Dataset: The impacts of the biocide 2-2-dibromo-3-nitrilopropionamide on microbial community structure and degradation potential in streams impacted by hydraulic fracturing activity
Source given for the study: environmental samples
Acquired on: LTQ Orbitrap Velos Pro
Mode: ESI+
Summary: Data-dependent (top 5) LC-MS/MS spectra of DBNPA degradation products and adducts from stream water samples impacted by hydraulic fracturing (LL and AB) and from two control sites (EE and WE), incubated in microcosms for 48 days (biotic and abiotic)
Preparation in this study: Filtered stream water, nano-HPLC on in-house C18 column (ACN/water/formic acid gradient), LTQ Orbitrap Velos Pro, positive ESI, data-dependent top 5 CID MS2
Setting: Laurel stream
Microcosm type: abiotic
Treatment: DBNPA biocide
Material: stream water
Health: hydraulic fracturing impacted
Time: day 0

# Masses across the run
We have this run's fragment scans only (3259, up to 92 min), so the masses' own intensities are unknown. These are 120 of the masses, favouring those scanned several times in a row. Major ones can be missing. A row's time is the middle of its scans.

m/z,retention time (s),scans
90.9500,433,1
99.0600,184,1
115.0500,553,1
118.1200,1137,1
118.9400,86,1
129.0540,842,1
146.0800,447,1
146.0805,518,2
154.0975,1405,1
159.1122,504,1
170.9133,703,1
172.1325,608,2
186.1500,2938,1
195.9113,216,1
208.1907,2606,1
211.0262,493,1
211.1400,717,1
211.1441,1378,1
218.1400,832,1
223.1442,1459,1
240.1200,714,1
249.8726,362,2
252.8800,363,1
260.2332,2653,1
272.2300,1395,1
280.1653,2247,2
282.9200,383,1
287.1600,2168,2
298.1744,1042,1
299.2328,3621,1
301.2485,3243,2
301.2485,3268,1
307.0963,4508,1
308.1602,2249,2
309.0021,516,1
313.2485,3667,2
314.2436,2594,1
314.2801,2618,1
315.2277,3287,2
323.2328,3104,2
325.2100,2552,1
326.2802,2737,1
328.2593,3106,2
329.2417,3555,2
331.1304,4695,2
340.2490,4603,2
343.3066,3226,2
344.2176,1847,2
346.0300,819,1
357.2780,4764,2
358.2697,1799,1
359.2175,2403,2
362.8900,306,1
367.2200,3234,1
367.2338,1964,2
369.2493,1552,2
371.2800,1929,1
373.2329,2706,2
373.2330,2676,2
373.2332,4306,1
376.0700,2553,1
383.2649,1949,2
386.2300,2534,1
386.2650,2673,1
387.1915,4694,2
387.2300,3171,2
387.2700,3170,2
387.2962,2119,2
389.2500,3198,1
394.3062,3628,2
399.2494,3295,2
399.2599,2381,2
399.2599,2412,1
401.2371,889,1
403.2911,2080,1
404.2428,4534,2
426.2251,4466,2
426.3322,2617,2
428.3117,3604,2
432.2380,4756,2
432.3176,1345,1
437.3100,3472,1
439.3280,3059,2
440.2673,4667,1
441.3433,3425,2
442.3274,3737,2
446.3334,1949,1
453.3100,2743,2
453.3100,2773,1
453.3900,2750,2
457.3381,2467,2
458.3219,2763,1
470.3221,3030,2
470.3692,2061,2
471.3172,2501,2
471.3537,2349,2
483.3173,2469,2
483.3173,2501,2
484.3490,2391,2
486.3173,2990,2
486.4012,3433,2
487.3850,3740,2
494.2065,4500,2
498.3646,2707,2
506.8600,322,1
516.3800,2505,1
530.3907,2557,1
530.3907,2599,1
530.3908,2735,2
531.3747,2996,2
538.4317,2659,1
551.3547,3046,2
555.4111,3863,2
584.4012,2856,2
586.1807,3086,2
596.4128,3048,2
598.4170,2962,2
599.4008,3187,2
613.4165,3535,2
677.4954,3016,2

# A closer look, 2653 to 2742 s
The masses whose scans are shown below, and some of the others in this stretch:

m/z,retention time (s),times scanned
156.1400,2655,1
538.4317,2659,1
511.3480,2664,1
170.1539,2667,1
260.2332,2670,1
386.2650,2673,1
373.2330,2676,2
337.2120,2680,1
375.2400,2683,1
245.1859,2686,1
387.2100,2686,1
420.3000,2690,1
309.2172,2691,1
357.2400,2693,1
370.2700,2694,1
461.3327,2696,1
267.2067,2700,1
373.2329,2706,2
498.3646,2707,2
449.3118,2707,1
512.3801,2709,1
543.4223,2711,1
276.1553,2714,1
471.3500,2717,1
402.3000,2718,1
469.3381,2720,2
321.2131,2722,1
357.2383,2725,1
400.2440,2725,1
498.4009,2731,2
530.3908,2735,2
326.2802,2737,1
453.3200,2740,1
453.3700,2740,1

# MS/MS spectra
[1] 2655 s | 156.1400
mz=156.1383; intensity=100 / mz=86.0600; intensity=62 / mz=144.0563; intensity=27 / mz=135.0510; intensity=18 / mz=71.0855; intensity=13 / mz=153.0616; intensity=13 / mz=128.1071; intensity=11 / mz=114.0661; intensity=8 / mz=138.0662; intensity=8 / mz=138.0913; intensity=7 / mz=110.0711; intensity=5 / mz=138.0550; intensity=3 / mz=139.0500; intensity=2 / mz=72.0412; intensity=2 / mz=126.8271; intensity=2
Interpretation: Small ions: 86.0600 C4H8NO+, 71.0855 C5H11+. No confident formula. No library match.

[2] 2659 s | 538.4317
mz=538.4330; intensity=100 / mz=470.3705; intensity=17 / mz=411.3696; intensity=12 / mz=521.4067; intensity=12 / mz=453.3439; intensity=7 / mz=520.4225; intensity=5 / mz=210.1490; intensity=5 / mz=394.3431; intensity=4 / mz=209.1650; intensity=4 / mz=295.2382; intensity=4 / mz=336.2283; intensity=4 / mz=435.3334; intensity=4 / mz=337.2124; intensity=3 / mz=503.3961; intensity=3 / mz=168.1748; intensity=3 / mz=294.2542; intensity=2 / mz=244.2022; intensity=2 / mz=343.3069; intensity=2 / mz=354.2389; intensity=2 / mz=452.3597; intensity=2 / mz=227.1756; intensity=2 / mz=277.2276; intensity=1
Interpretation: C29H56N5O4+; most likely C29H55N5O4 as [M+H]+. No structure assigned.
Annotated peaks: 538.4330: precursor; 521.4067: C29H53N4O4+ (NH3 lost); 520.4225: C29H54N5O3+ (H2O lost); 503.3961: C29H51N4O3+ (H2O + NH3 lost); 470.3705: C24H48N5O4+ (C5H8 lost); 453.3439: C24H45N4O4+ (C5H11N lost); 452.3597: C24H46N5O3+ (C5H10O lost); 435.3334: C24H43N4O3+; 411.3696: C23H47N4O2+; 394.3431: C23H44N3O2+; 354.2389: C18H32N3O4+; 343.3069: C18H39N4O2+; 337.2124: C18H29N2O4+; 336.2283: C18H30N3O3+; 295.2382: C17H31N2O2+; 294.2542: C17H32N3O+; 277.2276: C17H29N2O+; 244.2022: C12H26N3O2+; 227.1756: C12H23N2O2+; 210.1490: C12H20NO2+; 209.1650: C12H21N2O+; 168.1748: C11H22N+

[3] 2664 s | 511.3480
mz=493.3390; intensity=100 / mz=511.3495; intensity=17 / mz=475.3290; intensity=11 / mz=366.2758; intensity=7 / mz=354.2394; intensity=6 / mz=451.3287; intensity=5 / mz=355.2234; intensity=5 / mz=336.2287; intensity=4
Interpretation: C26H47N4O6+; most likely C26H46N4O6 as [M+H]+. No structure assigned.
Annotated peaks: 511.3495: precursor; 493.3390: C26H45N4O5+ (H2O lost); 475.3290: C26H43N4O4+ (2 H2O lost); 451.3287: C24H43N4O4+ (C2H4O2 lost); 366.2758: C20H36N3O3+; 355.2234: C18H31N2O5+; 354.2394: C18H32N3O4+; 336.2287: C18H30N3O3+

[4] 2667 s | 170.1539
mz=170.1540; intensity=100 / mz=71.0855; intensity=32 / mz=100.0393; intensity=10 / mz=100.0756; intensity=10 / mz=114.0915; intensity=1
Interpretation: C10H20NO+; most likely C10H19NO as [M+H]+. No structure assigned.
Annotated peaks: 170.1540: precursor; 100.0756: C5H10NO+ (C5H10 lost); 71.0855: C5H11+ (C5H9NO lost)

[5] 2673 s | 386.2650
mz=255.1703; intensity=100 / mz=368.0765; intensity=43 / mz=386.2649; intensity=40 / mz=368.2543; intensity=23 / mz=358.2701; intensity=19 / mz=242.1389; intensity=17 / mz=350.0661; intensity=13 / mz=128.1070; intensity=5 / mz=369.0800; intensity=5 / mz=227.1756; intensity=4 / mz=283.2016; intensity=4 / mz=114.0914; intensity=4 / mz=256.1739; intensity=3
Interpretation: C19H36N3O5+; most likely C19H35N3O5 as [M+H]+. No structure assigned.
Annotated peaks: 386.2649: precursor; 368.2543: C19H34N3O4+ (H2O lost); 358.2701: C18H36N3O4+ (CO lost); 255.1703: C13H23N2O3+; 242.1389: C12H20NO4+; 227.1756: C12H23N2O2+; 128.1070: C7H14NO+

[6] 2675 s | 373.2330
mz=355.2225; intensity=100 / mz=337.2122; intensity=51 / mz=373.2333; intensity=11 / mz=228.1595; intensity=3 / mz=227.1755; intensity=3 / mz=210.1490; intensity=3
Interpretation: C18H33N2O6+; most likely C18H32N2O6 as [M+H]+. No structure assigned.
Ranked candidates for C18H32N2O6 [M+H]+: 0.23 O=C(O)CCCCC(=O)NCCCCCCNC(=O)CCCCC(=O)O; 0.13 O=C(O)CCCCCNC(=O)CCCCCNC(=O)CCCCC(=O)O (in silico); 0.64 not listed
Annotated peaks: 373.2333: precursor; 355.2225: C18H31N2O5+ (H2O lost); 337.2122: C18H29N2O4+ (2 H2O lost)

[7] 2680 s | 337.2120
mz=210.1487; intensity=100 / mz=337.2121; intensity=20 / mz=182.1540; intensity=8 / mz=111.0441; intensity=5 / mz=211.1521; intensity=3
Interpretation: Comes out with scan 6, and the two masses fit one molecule, C18H32N2O6, as [M+H]+ there and [M+H-2H2O]+ here. The ion is then C18H29N2O4+.
Annotated peaks: 337.2121: precursor; 210.1487: C12H20NO2+; 182.1540: C11H20NO+; 111.0441: C6H7O2+

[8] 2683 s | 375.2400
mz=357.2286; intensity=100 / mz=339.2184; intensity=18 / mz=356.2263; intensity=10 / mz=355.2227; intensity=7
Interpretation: Losses from the precursor: H2O to 357.2286, 2 H2O to 339.2184. Candidate ion formulas, none certain: C20H31N4O3+ 0.50. The first would be C20H30N4O3 as [M+H]+. If C20H31N4O3+: peaks explained: 357.2286 C20H29N4O2+, 339.2184 C20H27N4O+. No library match.

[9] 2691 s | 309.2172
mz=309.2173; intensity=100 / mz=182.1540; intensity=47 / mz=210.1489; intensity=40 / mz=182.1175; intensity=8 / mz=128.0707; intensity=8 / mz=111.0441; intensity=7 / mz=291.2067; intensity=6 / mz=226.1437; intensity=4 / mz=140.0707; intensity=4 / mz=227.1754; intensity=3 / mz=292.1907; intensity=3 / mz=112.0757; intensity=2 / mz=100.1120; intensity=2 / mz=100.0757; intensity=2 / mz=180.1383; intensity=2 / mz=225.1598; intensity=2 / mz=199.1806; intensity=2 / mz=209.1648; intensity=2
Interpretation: C17H29N2O3+; most likely C17H28N2O3 as [M+H]+. No structure assigned.
Annotated peaks: 309.2173: precursor; 292.1907: C17H26NO3+ (NH3 lost); 291.2067: C17H27N2O2+ (H2O lost); 227.1754: C12H23N2O2+ (C5H6O lost); 226.1437: C12H20NO3+ (C5H9N lost); 210.1489: C12H20NO2+ (C5H9NO lost); 182.1540: C11H20NO+; 182.1175: C10H16NO2+; 140.0707: C7H10NO2+; 128.0707: C6H10NO2+; 112.0757: C6H10NO+; 111.0441: C6H7O2+; 100.1120: C6H14N+

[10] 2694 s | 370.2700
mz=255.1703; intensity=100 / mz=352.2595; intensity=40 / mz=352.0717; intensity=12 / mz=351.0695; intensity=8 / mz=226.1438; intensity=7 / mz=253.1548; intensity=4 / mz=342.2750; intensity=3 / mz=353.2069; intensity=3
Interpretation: Composition C19H36N3O4+; not identified further.
Annotated peaks: 352.2595: C19H34N3O3+ (H2O lost); 255.1703: C13H23N2O3+; 226.1438: C12H20NO3+

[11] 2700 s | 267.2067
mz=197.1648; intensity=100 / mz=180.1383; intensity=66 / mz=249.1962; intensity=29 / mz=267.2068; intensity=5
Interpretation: C15H27N2O2+; most likely C15H26N2O2 as [M+H]+. No structure assigned.
Annotated peaks: 267.2068: precursor; 249.1962: C15H25N2O+ (H2O lost); 197.1648: C11H21N2O+ (C4H6O lost); 180.1383: C11H18NO+ (C4H9NO lost)

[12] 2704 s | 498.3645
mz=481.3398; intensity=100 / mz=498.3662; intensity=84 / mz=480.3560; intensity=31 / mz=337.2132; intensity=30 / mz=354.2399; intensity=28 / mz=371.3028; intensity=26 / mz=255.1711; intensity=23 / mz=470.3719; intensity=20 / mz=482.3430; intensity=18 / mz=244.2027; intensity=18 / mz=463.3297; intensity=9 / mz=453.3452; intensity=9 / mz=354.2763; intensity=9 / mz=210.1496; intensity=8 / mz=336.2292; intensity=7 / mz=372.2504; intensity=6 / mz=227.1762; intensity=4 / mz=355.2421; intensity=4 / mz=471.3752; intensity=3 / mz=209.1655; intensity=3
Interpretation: Losses from the precursor: NH3 to 481.3398, H2O to 480.3560, CO to 470.3719. Candidate ion formulas, none certain: C28H49N3NaO3+ 0.43. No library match.

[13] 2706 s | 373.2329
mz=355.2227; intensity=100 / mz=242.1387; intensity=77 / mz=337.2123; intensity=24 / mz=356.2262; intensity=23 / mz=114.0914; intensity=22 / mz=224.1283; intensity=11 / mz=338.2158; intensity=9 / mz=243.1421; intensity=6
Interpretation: C18H33N2O6+; most likely C18H32N2O6 as [M+H]+. No structure assigned. A better scan would help confirm this.
Ranked candidates for C18H32N2O6 [M+H]+: 0.21 O=C(O)CCCCC(=O)NCCCCCCNC(=O)CCCCC(=O)O; 0.11 O=C(O)CCCCCNC(=O)CCCCCNC(=O)CCCCC(=O)O (in silico); 0.68 not listed
Annotated peaks: 355.2227: C18H31N2O5+ (H2O lost); 337.2123: C18H29N2O4+ (2 H2O lost); 242.1387: C12H20NO4+; 224.1283: C12H18NO3+; 114.0914: C6H12NO+

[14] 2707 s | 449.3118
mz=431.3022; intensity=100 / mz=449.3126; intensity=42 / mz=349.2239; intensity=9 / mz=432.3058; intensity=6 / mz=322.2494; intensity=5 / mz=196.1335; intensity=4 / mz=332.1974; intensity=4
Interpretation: Composition C24H41N4O4+; not identified further.
Annotated peaks: 449.3126: precursor; 431.3022: C24H39N4O3+ (H2O lost); 349.2239: C18H29N4O3+; 322.2494: C18H32N3O2+

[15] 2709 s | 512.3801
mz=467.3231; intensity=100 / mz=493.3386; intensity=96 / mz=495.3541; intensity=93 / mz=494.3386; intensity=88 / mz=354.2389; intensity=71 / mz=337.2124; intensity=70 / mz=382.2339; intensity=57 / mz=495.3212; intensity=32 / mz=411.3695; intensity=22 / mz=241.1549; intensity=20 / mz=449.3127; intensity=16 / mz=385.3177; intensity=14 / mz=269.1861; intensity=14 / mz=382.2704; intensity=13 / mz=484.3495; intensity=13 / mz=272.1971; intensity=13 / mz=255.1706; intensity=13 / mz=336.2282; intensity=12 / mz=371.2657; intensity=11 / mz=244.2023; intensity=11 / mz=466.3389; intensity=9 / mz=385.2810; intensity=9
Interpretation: C26H50N5O5+; most likely C26H49N5O5 as [M+H]+. No structure assigned.
Annotated peaks: 495.3541: C26H47N4O5+ (NH3 lost); 484.3495: C24H46N5O5+ (C2H4 lost); 467.3231: C24H43N4O5+ (C2H7N lost); 466.3389: C24H44N5O4+ (C2H6O lost); 449.3127: C24H41N4O4+; 411.3695: C23H47N4O2+; 385.3177: C20H41N4O3+; 385.2810: C19H37N4O4+; 382.2704: C20H36N3O4+; 382.2339: C19H32N3O5+; 371.2657: C18H35N4O4+; 354.2389: C18H32N3O4+; 337.2124: C18H29N2O4+; 336.2282: C18H30N3O3+; 272.1971: C13H26N3O3+; 269.1861: C14H25N2O3+; 255.1706: C13H23N2O3+; 244.2023: C12H26N3O2+; 241.1549: C12H21N2O3+

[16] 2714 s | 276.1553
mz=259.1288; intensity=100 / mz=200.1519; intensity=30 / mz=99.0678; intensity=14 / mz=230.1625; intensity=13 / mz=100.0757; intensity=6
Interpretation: C11H22N3O5+ fits the precursor's mass; [M+H]+ of C11H21N3O5. Structure not assigned.
Annotated peaks: 259.1288: C11H19N2O5+ (NH3 lost); 100.0757: C5H10NO+

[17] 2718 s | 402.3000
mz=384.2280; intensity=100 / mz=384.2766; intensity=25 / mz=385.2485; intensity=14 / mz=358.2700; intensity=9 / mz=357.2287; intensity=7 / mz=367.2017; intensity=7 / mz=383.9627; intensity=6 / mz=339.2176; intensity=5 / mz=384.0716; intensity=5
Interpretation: Ion formula probably C25H40NO3+. Much of the strong signal is not assigned to this ion.

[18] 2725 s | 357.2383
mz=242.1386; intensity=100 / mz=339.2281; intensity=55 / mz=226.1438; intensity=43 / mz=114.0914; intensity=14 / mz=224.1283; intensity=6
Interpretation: C18H33N2O5+; most likely C18H32N2O5 as [M+H]+. No structure assigned.
Annotated peaks: 339.2281: C18H31N2O4+ (H2O lost); 242.1386: C12H20NO4+; 226.1438: C12H20NO3+; 224.1283: C12H18NO3+; 114.0914: C6H12NO+

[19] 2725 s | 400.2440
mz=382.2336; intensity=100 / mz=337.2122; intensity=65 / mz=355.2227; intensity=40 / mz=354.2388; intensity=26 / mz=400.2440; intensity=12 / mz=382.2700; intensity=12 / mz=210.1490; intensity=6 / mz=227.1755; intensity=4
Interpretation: Ion formula probably C19H34N3O6+.
Annotated peaks: 400.2440: precursor; 382.2336: C19H32N3O5+ (H2O lost); 355.2227: C18H31N2O5+ (CH3NO lost); 354.2388: C18H32N3O4+ (CH2O2 lost); 337.2122: C18H29N2O4+ (CH5NO2 lost); 210.1490: C12H20NO2+

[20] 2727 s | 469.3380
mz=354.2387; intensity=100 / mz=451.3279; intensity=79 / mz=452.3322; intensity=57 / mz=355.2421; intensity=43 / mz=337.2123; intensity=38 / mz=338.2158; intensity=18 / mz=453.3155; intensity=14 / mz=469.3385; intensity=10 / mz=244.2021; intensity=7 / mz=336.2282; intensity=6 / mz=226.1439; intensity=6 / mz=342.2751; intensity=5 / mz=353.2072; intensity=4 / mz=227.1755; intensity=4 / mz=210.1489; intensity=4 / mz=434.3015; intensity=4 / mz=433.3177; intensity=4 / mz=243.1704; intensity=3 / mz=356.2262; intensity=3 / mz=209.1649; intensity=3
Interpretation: C24H45N4O5+; most likely C24H44N4O5 as [M+H]+. No structure assigned.
Annotated peaks: 469.3385: precursor; 451.3279: C24H43N4O4+ (H2O lost); 354.2387: C18H32N3O4+; 353.2072: C18H29N2O5+; 342.2751: C18H36N3O3+; 337.2123: C18H29N2O4+; 336.2282: C18H30N3O3+; 244.2021: C12H26N3O2+; 227.1755: C12H23N2O2+; 226.1439: C12H20NO3+; 210.1489: C12H20NO2+

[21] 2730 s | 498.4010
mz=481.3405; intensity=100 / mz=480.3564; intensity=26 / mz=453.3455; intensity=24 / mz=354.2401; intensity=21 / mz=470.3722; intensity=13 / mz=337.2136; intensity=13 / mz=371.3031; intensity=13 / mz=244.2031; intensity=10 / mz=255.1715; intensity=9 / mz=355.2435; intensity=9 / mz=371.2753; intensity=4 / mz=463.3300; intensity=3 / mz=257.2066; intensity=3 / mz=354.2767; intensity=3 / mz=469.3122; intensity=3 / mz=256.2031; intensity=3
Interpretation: Losses from the precursor: C2H4 to 470.3722, C2H7N to 453.3455. No confident formula. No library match.

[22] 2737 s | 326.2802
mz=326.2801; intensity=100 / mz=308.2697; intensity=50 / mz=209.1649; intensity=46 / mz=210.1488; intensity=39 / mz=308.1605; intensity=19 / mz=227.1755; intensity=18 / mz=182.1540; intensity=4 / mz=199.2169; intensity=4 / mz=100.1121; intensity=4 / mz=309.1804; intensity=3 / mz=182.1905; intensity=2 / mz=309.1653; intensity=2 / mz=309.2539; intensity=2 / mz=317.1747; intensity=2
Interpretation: Composition C18H36N3O2+; not identified further.
Ranked candidates for C18H35N3O2 [M+H]+: 0.14 O=C1CCCCC(=O)NCCCCCCNCCCCCCN1 (in silico); 0.86 not listed
Annotated peaks: 326.2801: precursor; 308.2697: C18H34N3O+ (H2O lost); 227.1755: C12H23N2O2+ (C6H13N lost); 210.1488: C12H20NO2+; 209.1649: C12H21N2O+; 199.2169: C12H27N2+; 182.1540: C11H20NO+; 100.1121: C6H14N+

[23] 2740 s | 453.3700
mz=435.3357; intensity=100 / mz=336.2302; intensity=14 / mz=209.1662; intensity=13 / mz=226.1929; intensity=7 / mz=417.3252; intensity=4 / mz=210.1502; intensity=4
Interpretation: Candidate ion formulas, none certain: C26H49N2O4+ 0.57. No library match.

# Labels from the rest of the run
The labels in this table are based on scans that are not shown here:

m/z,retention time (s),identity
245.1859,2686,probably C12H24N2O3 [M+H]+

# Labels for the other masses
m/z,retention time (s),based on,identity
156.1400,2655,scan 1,unlabelled
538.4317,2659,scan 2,probably C29H55N5O4 [M+H]+
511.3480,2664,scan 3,probably C26H46N4O6 [M+H]+
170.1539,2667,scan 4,probably C10H19NO [M+H]+
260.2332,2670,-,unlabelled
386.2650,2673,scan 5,probably C19H35N3O5 [M+H]+
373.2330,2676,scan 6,probably C18H32N2O6 [M+H]+
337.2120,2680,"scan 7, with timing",probably [M+H-2H2O]+ of the molecule that gives 373.2330 (C18H32N2O6)
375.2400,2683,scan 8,unlabelled
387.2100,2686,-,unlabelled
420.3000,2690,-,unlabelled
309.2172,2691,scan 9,probably C17H28N2O3 [M+H]+
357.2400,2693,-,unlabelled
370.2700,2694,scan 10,C19H36N3O4+
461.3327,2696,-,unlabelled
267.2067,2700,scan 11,probably C15H26N2O2 [M+H]+
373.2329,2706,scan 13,probably C18H32N2O6 [M+H]+
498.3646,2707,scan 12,unlabelled
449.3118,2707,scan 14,C24H41N4O4+
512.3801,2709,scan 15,probably C26H49N5O5 [M+H]+
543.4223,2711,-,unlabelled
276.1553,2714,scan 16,probably C11H21N3O5 [M+H]+
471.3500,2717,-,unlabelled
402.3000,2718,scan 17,tentatively C25H40NO3+ (the spectrum may be mixed)
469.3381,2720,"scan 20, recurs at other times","probably C24H44N4O5 [M+H]+ (perhaps background, or a peak's tail)"
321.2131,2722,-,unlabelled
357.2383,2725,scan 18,probably C18H32N2O5 [M+H]+
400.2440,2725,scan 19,tentatively C19H34N3O6+
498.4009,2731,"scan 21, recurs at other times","unlabelled (perhaps background, or a peak's tail)"
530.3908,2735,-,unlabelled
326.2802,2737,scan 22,C18H36N3O2+
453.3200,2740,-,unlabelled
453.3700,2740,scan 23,unlabelled

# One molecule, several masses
- At 2676 s, 2 masses probably come from one molecule, C18H32N2O6: 373.2330 [M+H]+ and 337.2120 [M+H-2H2O]+.